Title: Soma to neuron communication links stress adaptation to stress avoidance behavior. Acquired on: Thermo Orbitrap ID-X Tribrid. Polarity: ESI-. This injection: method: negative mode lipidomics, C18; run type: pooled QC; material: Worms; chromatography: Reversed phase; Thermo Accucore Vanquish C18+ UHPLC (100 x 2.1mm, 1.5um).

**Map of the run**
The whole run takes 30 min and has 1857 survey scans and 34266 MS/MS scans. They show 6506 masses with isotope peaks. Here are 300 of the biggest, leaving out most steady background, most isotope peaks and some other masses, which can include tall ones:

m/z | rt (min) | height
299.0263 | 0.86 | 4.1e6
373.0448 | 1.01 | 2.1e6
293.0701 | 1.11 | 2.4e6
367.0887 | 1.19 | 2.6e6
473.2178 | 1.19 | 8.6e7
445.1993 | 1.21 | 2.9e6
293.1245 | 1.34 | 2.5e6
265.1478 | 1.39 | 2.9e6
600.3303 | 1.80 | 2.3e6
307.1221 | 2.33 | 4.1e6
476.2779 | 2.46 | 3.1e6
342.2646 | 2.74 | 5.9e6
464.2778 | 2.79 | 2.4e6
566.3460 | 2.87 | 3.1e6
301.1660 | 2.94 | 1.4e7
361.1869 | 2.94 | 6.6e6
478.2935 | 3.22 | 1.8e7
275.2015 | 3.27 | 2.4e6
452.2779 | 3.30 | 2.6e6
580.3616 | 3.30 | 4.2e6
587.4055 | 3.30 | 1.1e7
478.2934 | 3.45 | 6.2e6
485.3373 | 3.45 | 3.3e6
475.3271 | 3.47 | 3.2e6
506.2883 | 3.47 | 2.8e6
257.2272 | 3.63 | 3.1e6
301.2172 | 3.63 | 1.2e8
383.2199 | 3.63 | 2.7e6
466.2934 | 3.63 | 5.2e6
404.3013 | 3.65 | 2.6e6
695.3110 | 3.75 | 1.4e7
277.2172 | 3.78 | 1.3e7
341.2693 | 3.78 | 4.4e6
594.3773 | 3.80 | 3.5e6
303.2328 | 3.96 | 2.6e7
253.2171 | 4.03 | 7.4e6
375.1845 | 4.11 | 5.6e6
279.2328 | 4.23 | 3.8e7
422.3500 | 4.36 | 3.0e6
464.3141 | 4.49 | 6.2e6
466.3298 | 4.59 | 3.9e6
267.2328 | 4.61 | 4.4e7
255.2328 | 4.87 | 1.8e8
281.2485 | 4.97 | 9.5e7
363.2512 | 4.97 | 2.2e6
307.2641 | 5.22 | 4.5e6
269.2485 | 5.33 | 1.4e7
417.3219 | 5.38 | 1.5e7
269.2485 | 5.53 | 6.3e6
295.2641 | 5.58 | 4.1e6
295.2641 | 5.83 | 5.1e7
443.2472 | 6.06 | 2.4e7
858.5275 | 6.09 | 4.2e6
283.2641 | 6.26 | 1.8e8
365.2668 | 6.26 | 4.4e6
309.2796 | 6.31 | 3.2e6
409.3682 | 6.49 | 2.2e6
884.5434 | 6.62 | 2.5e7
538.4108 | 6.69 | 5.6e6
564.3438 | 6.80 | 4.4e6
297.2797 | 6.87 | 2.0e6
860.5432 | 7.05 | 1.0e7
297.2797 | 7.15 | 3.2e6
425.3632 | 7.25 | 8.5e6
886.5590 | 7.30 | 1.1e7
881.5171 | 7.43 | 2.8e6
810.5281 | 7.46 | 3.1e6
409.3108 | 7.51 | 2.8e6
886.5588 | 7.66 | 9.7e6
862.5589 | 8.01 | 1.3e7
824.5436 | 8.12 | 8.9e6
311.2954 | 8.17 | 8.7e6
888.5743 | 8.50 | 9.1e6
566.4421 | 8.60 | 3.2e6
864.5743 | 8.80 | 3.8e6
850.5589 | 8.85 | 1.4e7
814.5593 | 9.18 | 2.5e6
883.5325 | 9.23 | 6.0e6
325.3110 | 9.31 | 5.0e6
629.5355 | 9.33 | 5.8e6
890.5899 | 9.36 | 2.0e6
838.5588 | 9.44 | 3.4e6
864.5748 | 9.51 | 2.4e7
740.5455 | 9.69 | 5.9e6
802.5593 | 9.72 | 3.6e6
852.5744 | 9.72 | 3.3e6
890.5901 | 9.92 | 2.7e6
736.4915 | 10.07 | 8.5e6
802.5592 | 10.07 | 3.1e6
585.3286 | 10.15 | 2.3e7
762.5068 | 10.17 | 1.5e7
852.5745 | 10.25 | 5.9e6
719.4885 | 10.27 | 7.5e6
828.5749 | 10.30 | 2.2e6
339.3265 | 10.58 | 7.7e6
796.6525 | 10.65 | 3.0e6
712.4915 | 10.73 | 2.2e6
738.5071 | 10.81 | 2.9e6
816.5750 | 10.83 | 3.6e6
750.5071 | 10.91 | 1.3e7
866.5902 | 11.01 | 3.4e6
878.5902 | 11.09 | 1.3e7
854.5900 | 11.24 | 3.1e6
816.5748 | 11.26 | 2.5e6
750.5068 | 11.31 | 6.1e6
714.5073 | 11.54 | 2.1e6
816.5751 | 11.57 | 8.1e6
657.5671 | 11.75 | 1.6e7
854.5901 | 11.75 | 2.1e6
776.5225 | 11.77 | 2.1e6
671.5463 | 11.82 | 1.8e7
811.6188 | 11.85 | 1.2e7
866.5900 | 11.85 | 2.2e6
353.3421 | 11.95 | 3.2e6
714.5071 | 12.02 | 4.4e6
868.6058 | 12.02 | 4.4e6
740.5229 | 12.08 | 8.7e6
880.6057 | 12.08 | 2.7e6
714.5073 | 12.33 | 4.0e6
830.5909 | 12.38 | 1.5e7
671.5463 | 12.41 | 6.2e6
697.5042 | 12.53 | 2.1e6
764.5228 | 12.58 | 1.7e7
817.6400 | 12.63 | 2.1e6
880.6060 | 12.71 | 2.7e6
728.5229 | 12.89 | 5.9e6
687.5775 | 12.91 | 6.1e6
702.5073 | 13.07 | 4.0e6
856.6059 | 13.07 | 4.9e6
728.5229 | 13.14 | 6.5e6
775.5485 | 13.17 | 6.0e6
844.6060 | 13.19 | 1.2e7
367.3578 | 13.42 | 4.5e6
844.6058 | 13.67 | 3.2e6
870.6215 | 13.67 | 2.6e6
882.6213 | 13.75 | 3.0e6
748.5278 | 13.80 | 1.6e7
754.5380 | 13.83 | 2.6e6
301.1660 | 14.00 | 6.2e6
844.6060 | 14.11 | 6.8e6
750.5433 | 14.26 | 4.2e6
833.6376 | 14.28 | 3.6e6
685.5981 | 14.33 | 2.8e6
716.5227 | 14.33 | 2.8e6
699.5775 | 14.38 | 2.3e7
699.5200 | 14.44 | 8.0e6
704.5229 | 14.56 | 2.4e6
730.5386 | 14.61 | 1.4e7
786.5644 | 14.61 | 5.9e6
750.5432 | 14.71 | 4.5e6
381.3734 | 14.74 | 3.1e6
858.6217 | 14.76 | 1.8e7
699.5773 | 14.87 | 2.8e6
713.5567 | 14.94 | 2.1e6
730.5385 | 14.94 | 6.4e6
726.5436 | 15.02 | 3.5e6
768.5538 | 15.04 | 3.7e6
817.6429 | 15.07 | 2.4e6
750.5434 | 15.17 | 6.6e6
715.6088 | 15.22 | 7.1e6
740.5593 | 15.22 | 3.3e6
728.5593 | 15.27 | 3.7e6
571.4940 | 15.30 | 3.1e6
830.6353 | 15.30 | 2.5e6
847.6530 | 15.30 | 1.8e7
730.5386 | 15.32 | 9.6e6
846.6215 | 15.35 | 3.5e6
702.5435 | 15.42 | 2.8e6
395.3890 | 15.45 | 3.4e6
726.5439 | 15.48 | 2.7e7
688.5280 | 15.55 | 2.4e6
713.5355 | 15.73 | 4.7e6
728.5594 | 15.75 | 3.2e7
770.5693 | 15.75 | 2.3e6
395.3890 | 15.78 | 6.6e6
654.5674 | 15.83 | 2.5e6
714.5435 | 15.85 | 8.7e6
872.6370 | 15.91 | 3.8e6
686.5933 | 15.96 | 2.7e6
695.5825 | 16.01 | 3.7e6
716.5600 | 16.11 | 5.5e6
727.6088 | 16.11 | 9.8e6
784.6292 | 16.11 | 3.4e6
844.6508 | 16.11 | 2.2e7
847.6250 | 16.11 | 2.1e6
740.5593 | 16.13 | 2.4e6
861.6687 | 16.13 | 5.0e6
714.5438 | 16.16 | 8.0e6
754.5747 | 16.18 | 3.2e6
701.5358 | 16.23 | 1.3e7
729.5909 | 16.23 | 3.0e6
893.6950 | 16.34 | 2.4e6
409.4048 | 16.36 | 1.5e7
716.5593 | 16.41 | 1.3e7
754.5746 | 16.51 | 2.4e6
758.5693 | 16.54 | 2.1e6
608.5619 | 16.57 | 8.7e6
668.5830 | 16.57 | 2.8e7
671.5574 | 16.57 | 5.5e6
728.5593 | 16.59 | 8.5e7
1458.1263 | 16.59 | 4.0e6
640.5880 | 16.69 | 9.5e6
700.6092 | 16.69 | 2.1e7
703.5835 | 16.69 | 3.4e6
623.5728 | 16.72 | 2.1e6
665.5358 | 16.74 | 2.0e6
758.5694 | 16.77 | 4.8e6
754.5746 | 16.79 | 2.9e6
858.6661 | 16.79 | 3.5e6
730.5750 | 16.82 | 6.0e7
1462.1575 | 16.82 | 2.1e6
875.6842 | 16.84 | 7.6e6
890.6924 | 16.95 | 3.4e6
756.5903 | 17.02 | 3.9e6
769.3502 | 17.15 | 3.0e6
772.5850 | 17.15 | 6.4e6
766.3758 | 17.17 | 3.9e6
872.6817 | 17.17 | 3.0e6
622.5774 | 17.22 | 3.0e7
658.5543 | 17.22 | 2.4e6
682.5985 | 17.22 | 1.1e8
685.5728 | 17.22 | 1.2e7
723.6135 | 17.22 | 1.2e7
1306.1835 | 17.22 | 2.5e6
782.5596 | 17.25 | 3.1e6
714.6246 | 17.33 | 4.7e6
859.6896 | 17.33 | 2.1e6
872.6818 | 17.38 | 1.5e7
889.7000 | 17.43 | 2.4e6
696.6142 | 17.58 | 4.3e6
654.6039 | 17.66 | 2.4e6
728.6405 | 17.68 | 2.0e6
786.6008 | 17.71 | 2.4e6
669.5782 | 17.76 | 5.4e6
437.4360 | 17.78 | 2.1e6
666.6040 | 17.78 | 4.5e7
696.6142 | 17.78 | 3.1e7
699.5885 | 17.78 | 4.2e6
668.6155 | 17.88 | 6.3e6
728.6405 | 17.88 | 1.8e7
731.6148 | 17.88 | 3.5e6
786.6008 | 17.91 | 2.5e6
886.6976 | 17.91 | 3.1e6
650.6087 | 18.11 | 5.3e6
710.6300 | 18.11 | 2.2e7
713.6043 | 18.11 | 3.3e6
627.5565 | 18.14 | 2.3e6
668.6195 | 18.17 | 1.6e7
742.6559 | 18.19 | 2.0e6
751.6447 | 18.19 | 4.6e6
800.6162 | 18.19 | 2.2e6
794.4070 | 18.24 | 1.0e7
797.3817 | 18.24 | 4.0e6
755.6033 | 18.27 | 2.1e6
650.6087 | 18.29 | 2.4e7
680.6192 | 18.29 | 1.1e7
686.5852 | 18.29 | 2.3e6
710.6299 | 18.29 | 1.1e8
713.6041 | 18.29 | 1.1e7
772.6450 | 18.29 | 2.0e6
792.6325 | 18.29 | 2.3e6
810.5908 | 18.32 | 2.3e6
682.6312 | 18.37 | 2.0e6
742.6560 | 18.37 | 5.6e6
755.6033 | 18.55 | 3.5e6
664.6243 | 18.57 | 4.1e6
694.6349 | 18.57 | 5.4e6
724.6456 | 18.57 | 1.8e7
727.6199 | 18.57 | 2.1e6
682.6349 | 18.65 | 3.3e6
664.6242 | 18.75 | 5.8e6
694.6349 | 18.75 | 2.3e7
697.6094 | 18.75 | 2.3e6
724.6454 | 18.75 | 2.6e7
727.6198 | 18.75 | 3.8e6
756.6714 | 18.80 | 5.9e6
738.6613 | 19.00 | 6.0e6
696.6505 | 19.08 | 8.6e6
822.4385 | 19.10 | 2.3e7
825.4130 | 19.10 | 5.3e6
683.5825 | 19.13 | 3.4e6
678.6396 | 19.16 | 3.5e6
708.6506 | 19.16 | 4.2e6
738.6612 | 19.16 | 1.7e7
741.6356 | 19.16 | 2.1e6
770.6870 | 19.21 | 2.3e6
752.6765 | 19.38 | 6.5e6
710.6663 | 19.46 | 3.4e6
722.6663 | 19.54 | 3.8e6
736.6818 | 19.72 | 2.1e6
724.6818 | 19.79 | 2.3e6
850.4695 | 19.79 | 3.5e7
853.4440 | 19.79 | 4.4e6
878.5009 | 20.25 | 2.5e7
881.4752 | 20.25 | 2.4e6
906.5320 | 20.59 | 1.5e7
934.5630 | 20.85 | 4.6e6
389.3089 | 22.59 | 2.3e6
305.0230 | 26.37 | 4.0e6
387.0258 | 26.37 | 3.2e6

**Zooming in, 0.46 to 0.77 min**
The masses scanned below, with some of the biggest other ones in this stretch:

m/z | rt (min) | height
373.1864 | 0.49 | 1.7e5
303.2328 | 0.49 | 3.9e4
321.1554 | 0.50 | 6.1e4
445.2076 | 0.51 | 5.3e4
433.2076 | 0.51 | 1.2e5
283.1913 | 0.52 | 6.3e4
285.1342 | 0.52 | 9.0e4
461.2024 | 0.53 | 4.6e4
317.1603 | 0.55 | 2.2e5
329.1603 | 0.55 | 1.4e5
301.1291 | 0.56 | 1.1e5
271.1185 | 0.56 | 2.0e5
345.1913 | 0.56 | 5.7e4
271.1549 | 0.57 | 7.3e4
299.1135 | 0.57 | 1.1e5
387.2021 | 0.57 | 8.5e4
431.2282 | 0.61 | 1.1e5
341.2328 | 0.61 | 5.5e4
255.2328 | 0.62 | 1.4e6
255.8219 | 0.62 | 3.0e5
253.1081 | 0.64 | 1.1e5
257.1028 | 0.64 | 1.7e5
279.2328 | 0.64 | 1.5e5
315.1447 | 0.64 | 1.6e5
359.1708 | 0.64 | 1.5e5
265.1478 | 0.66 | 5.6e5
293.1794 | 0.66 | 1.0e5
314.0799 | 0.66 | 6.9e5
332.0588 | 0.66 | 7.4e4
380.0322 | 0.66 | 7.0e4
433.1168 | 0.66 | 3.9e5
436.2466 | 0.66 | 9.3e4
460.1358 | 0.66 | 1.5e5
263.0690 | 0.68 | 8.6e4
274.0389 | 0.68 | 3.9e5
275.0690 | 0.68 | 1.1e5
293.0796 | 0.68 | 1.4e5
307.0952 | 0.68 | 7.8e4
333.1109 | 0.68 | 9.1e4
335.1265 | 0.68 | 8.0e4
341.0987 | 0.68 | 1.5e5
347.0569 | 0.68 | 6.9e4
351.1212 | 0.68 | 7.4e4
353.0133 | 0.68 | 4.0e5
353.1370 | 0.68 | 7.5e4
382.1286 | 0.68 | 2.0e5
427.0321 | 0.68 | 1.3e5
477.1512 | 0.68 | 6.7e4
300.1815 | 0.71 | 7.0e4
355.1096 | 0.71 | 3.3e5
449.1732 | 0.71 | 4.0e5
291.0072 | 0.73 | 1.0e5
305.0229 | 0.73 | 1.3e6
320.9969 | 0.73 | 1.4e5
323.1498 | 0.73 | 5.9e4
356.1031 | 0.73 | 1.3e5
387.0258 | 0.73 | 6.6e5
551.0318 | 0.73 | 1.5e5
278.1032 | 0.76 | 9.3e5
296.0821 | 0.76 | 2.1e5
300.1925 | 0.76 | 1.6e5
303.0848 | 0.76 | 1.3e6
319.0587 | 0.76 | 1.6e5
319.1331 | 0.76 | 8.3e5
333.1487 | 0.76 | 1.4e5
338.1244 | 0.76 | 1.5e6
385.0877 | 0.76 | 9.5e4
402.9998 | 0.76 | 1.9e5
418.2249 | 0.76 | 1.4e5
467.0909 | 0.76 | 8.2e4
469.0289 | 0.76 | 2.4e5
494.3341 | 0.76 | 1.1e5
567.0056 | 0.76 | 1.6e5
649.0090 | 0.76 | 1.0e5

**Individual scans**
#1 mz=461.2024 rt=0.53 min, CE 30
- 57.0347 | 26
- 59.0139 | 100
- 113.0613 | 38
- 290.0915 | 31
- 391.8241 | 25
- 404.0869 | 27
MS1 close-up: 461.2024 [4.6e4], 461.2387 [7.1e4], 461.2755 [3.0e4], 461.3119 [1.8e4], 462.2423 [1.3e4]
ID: Ion formula C21H33O11-; adduct and structure open. (p = 0.92).
Peaks: m/z 57.0347 C3H5O- | m/z 59.0139 C2H3O2- | m/z 113.0613 C6H9O2-

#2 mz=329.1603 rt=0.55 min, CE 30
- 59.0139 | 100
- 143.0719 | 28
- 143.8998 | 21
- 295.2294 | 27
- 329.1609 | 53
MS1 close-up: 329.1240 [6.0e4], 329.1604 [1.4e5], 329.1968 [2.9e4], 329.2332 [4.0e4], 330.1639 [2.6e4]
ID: Best ion formula, uncertain: C16H25O7-. (p = 0.84).
Peaks: m/z 59.0139 C2H3O2- | m/z 143.0719 C7H11O3- | m/z 329.1609 C16H25O7- (precursor)

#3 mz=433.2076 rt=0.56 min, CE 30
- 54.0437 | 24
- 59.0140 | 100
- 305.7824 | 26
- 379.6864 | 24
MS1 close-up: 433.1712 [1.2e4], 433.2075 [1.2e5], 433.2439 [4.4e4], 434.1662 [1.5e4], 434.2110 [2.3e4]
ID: Best ion formula, uncertain: C20H33O10-. (p = 0.85).
Peaks: m/z 59.0140 C2H3O2-

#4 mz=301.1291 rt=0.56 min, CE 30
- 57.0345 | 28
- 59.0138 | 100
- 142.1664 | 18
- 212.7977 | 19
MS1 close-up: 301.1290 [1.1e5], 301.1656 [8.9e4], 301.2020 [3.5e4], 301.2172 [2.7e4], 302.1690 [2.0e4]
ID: Best ion formula, uncertain: C14H21O7-. (p = 0.89) The spectrum may be mixed.
Peaks: m/z 57.0345 C3H5O- | m/z 59.0138 C2H3O2-

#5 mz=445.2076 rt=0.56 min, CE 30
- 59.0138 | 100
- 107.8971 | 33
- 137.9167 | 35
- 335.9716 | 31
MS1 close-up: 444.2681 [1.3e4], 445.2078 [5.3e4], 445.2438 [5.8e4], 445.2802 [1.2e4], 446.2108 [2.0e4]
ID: Best ion formula, uncertain: C21H33O10-. A better scan would help confirm this. (p = 0.83) The spectrum may be mixed.
Peaks: m/z 59.0138 C2H3O2-

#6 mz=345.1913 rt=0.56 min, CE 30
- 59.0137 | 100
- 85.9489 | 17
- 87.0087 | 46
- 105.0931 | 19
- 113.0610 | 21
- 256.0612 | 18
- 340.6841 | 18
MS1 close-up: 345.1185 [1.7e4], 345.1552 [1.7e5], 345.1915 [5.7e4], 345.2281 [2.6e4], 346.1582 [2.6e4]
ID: Ion formula C17H29O7-; adduct and structure open. (p = 0.97).
Peaks: m/z 59.0137 C2H3O2- | m/z 87.0087 C3H3O3- | m/z 113.0610 C6H9O2-

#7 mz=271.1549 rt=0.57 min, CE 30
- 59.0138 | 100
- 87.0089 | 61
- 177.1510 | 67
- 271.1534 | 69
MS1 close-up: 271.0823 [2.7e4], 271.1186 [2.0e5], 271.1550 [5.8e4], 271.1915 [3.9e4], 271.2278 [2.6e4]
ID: Best ion formula, uncertain: C14H23O5-. (p = 0.72) The spectrum may be mixed.
Peaks: m/z 59.0138 C2H3O2- | m/z 87.0089 C3H3O3- | m/z 271.1534 C14H23O5- (precursor)

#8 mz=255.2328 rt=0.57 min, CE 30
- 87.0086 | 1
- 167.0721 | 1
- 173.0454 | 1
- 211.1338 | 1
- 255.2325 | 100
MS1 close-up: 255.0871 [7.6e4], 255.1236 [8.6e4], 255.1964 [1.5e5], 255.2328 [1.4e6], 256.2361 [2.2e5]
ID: Best ion formula, uncertain: C16H31O2-. A better scan would help confirm this.

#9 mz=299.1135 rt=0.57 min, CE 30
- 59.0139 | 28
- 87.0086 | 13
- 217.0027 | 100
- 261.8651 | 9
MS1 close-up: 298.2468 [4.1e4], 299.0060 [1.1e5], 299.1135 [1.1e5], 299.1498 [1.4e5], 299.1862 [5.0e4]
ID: Best ion formula, uncertain: C14H19O7-. Another ion of the same compound would help confirm this. The spectrum may be mixed.

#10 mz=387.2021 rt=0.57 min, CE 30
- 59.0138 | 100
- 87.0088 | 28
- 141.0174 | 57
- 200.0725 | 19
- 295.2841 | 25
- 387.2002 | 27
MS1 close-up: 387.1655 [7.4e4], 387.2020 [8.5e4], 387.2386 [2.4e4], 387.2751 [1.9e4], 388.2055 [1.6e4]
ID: Best ion formula, uncertain: C19H31O8-. (p = 0.87) The spectrum may be mixed.
Peaks: m/z 59.0138 C2H3O2- | m/z 87.0088 C3H3O3- | m/z 387.2002 C19H31O8- (precursor)

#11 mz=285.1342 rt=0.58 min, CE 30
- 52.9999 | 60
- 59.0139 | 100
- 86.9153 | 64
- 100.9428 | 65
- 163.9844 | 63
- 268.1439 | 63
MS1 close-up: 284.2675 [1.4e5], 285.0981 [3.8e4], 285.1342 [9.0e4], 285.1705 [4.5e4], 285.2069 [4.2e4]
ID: Best ion formula, uncertain: C14H21O6-. A better scan would help confirm this. The spectrum may be mixed.

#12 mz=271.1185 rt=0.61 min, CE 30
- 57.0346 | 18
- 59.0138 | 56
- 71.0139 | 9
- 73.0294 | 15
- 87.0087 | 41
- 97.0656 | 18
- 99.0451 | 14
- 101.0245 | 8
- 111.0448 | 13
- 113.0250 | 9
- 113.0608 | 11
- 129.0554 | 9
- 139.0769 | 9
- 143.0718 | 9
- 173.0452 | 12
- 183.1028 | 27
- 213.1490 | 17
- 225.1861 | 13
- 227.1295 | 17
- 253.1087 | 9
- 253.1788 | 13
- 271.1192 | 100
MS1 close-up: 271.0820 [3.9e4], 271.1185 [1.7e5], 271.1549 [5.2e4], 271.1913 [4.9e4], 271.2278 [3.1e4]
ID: Best ion formula, uncertain: C13H19O6-. (p = 0.87) The spectrum may be mixed.
Peaks: m/z 57.0346 C3H5O- | m/z 59.0138 C2H3O2- | m/z 71.0139 C3H3O2- | m/z 73.0294 C3H5O2- | m/z 87.0087 C3H3O3- | m/z 97.0656 C6H9O- | m/z 99.0451 C5H7O2- | m/z 101.0245 C4H5O3- | m/z 111.0448 C6H7O2- | m/z 113.0250 C5H5O3- | m/z 113.0608 C6H9O2- | m/z 129.0554 C6H9O3- | m/z 139.0769 C8H11O2- | m/z 143.0718 C7H11O3- | m/z 173.0452 C7H9O5- (loss of C6H10O) | m/z 183.1028 C10H15O3- (loss of C3H4O3) | m/z 227.1295 C12H19O4- (loss of CO2) | m/z 253.1087 C13H17O5- (loss of H2O) | m/z 271.1192 C13H19O6- (precursor)

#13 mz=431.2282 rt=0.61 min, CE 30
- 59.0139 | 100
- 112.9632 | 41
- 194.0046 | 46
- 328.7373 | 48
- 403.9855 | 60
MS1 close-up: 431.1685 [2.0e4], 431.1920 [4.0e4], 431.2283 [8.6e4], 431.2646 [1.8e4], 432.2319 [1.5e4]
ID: Best ion formula, uncertain: C21H35O9-. A better scan would help confirm this. Much of the strong signal is not assigned to this ion. The spectrum may be mixed.

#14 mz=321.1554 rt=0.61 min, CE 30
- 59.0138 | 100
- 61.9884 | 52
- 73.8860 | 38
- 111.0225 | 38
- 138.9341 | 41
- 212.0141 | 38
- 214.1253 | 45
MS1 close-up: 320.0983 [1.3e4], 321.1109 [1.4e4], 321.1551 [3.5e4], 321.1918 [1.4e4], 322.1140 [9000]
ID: Best ion formula, uncertain: C14H25O8-. A better scan would help confirm this. Much of the strong signal is not assigned to this ion. The spectrum may be mixed.

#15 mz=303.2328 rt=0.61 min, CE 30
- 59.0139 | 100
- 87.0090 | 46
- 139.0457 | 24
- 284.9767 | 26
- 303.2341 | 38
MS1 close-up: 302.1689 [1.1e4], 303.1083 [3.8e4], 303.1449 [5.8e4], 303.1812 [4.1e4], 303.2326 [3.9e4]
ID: Ion formula C20H31O2-; adduct and structure open. A better scan would help confirm this. (p = 0.95) The spectrum may be mixed.
Peaks: m/z 59.0139 C2H3O2- | m/z 303.2341 C20H31O2- (precursor)

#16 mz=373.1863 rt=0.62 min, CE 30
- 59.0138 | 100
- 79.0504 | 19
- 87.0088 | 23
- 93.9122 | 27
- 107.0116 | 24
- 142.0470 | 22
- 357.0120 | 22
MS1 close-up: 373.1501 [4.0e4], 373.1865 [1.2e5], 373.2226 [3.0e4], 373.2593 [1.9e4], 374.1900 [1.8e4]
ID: Best ion formula, uncertain: C18H29O8-. (p = 0.61) The spectrum may be mixed.
Peaks: m/z 59.0138 C2H3O2- | m/z 87.0088 C3H3O3-

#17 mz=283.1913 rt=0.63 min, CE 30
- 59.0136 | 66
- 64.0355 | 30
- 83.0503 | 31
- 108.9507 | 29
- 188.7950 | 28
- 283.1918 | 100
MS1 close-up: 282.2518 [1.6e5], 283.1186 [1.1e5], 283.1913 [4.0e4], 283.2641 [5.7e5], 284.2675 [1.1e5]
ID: C16H27O4-; most likely C16H28O4 as [M-H]-. No structure assigned. (p = 0.73) The spectrum may be mixed.
Peaks: m/z 59.0136 C2H3O2- | m/z 83.0503 C5H7O- | m/z 283.1918 C16H27O4- (precursor)

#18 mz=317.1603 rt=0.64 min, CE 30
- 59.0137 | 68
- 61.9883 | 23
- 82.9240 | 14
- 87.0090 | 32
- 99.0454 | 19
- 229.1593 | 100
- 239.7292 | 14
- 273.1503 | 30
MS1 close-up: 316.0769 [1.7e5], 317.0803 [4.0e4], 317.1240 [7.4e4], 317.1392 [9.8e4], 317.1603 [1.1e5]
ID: Ion formula C15H25O7-; adduct and structure open. A better scan would help confirm this. Much of the strong signal is not assigned to this ion. The spectrum may be mixed.

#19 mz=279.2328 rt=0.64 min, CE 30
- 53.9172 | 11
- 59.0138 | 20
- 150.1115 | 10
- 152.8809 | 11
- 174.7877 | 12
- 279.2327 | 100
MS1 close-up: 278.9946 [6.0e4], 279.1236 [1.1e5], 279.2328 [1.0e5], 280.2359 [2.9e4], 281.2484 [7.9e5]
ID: Ion formula C18H31O2-; adduct and structure open. A better scan would help confirm this. The spectrum may be mixed.

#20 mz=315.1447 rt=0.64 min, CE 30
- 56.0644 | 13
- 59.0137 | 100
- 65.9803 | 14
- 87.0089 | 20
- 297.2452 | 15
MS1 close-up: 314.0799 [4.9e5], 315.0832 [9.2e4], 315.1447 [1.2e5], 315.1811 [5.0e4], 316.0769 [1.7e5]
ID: Best ion formula, uncertain: C15H23O7-. (p = 0.64) The spectrum may be mixed.
Peaks: m/z 59.0137 C2H3O2- | m/z 87.0089 C3H3O3-

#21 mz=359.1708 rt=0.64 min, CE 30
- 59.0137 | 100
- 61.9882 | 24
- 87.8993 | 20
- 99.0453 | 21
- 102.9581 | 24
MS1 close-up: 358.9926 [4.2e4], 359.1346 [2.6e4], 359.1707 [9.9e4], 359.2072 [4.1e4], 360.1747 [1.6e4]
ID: Best ion formula, uncertain: C17H27O8-. (p = 0.85) The spectrum may be mixed.
Peaks: m/z 59.0137 C2H3O2- | m/z 99.0453 C5H7O2-

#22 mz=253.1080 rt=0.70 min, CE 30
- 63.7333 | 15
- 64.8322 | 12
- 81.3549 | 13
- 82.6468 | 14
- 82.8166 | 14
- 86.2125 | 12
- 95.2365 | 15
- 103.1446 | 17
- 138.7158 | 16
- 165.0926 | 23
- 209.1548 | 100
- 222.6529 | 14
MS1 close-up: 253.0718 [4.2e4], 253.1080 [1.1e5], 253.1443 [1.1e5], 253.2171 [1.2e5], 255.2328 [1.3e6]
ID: Best ion formula, uncertain: C13H17O5-. Another ion of the same compound would help confirm this. Much of the strong signal is not assigned to this ion. The spectrum may be mixed.

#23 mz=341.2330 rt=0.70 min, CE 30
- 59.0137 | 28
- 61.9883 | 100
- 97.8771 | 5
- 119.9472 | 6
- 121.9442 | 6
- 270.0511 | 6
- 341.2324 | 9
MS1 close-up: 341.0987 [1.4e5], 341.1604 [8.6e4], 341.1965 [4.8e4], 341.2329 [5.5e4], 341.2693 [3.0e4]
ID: Ion formula C19H33O5-; adduct and structure open. A better scan would help confirm this. Much of the strong signal is not assigned to this ion. The spectrum may be mixed.

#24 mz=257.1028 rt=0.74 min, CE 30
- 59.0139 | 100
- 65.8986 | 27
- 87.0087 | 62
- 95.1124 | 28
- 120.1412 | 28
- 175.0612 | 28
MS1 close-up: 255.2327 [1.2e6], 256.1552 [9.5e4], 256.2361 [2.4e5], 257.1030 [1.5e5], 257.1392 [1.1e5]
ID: Ion formula C12H17O6-; adduct and structure open. (p = 0.94).
Peaks: m/z 59.0139 C2H3O2- | m/z 87.0087 C3H3O3- | m/z 175.0612 C7H11O5- (loss of C5H6O)

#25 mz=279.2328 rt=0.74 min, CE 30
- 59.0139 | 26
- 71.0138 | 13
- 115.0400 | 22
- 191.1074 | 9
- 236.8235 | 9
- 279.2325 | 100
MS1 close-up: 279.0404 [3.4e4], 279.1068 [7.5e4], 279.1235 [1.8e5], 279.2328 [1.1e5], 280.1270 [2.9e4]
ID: Ion formula C18H31O2-; adduct and structure open. A better scan would help confirm this. The spectrum may be mixed.

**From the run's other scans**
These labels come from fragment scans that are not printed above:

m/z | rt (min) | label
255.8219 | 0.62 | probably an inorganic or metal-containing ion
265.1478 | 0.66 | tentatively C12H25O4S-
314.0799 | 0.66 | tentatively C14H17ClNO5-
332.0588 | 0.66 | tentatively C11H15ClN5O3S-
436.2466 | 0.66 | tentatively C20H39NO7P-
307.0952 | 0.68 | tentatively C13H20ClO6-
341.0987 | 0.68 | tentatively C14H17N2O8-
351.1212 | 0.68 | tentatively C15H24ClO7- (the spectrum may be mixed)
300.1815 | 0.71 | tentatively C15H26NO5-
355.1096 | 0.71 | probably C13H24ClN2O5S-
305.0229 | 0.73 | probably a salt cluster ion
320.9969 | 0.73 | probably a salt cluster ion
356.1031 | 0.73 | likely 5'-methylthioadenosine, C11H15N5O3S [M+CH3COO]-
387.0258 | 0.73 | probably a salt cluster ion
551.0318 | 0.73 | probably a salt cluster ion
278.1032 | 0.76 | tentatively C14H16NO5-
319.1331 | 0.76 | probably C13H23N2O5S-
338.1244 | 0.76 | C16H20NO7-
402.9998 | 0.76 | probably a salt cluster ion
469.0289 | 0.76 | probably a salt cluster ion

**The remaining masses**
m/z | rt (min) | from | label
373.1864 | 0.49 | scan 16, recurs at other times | tentatively C18H29O8- (the spectrum may be mixed) (perhaps background, or a peak's tail)
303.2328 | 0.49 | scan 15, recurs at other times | probably C20H31O2- (the spectrum may be mixed) (perhaps background, or a peak's tail)
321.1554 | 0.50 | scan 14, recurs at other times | tentatively C14H25O8- (the spectrum may be mixed) (perhaps background, or a peak's tail)
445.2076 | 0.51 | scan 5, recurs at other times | tentatively C21H33O10- (the spectrum may be mixed) (perhaps background, or a peak's tail)
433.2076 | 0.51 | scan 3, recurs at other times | tentatively C20H33O10- (perhaps background, or a peak's tail)
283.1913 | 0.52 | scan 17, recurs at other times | probably C16H28O4 [M-H]- (the spectrum may be mixed) (perhaps background, or a peak's tail)
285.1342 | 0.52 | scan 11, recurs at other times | tentatively C14H21O6- (the spectrum may be mixed) (perhaps background, or a peak's tail)
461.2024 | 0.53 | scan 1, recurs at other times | C21H33O11- (perhaps background, or a peak's tail)
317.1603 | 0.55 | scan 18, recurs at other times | probably C15H25O7- (the spectrum may be mixed) (perhaps background, or a peak's tail)
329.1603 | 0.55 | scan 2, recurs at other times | tentatively C16H25O7- (perhaps background, or a peak's tail)
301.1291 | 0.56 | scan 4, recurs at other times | tentatively C14H21O7- (the spectrum may be mixed) (perhaps background, or a peak's tail)
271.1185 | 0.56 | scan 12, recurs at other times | tentatively C13H19O6- (the spectrum may be mixed) (perhaps background, or a peak's tail)
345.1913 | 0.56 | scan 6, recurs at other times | C17H29O7- (perhaps background, or a peak's tail)
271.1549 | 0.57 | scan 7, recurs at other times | tentatively C14H23O5- (the spectrum may be mixed) (perhaps background, or a peak's tail)
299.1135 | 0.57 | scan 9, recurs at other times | tentatively C14H19O7- (the spectrum may be mixed) (perhaps background, or a peak's tail)
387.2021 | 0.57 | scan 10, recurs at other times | tentatively C19H31O8- (the spectrum may be mixed) (perhaps background, or a peak's tail)
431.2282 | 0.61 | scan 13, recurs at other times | tentatively C21H35O9- (the spectrum may be mixed) (perhaps background, or a peak's tail)
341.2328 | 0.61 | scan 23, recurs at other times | probably C19H33O5- (the spectrum may be mixed) (perhaps background, or a peak's tail)
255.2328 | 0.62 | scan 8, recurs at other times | tentatively C16H31O2- (perhaps background, or a peak's tail)
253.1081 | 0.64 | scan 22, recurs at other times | tentatively C13H17O5- (the spectrum may be mixed) (perhaps background, or a peak's tail)
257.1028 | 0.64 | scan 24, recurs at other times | C12H17O6- (perhaps background, or a peak's tail)
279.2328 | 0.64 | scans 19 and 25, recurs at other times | probably C18H31O2- (the spectrum may be mixed) (perhaps background, or a peak's tail)
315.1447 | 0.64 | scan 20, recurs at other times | tentatively C15H23O7- (the spectrum may be mixed) (perhaps background, or a peak's tail)
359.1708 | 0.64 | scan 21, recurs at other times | tentatively C17H27O8- (the spectrum may be mixed) (perhaps background, or a peak's tail)
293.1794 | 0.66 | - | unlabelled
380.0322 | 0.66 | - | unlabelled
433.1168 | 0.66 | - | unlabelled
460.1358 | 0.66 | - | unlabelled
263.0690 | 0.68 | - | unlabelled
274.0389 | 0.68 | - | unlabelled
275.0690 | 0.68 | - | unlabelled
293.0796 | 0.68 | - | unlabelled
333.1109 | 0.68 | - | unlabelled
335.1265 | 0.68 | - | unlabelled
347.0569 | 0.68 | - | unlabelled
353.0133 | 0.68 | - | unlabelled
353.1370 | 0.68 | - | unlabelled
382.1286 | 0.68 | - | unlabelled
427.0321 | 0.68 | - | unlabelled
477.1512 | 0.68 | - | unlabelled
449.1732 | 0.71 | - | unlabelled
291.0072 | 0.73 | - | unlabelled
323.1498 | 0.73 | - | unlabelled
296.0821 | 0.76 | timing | probably [M-H]- of the molecule that gives 356.1031 (likely 5'-methylthioadenosine)
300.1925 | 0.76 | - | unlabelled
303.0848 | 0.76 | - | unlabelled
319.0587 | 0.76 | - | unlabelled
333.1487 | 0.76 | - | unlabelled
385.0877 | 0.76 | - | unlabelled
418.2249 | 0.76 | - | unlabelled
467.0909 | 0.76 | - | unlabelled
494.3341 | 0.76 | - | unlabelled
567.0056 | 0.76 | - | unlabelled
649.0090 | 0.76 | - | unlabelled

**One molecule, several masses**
- At 0.73 min, 2 masses probably come from one molecule, likely 5'-methylthioadenosine (C11H15N5O3S): 356.1031 [M+CH3COO]- and 296.0821 [M-H]-.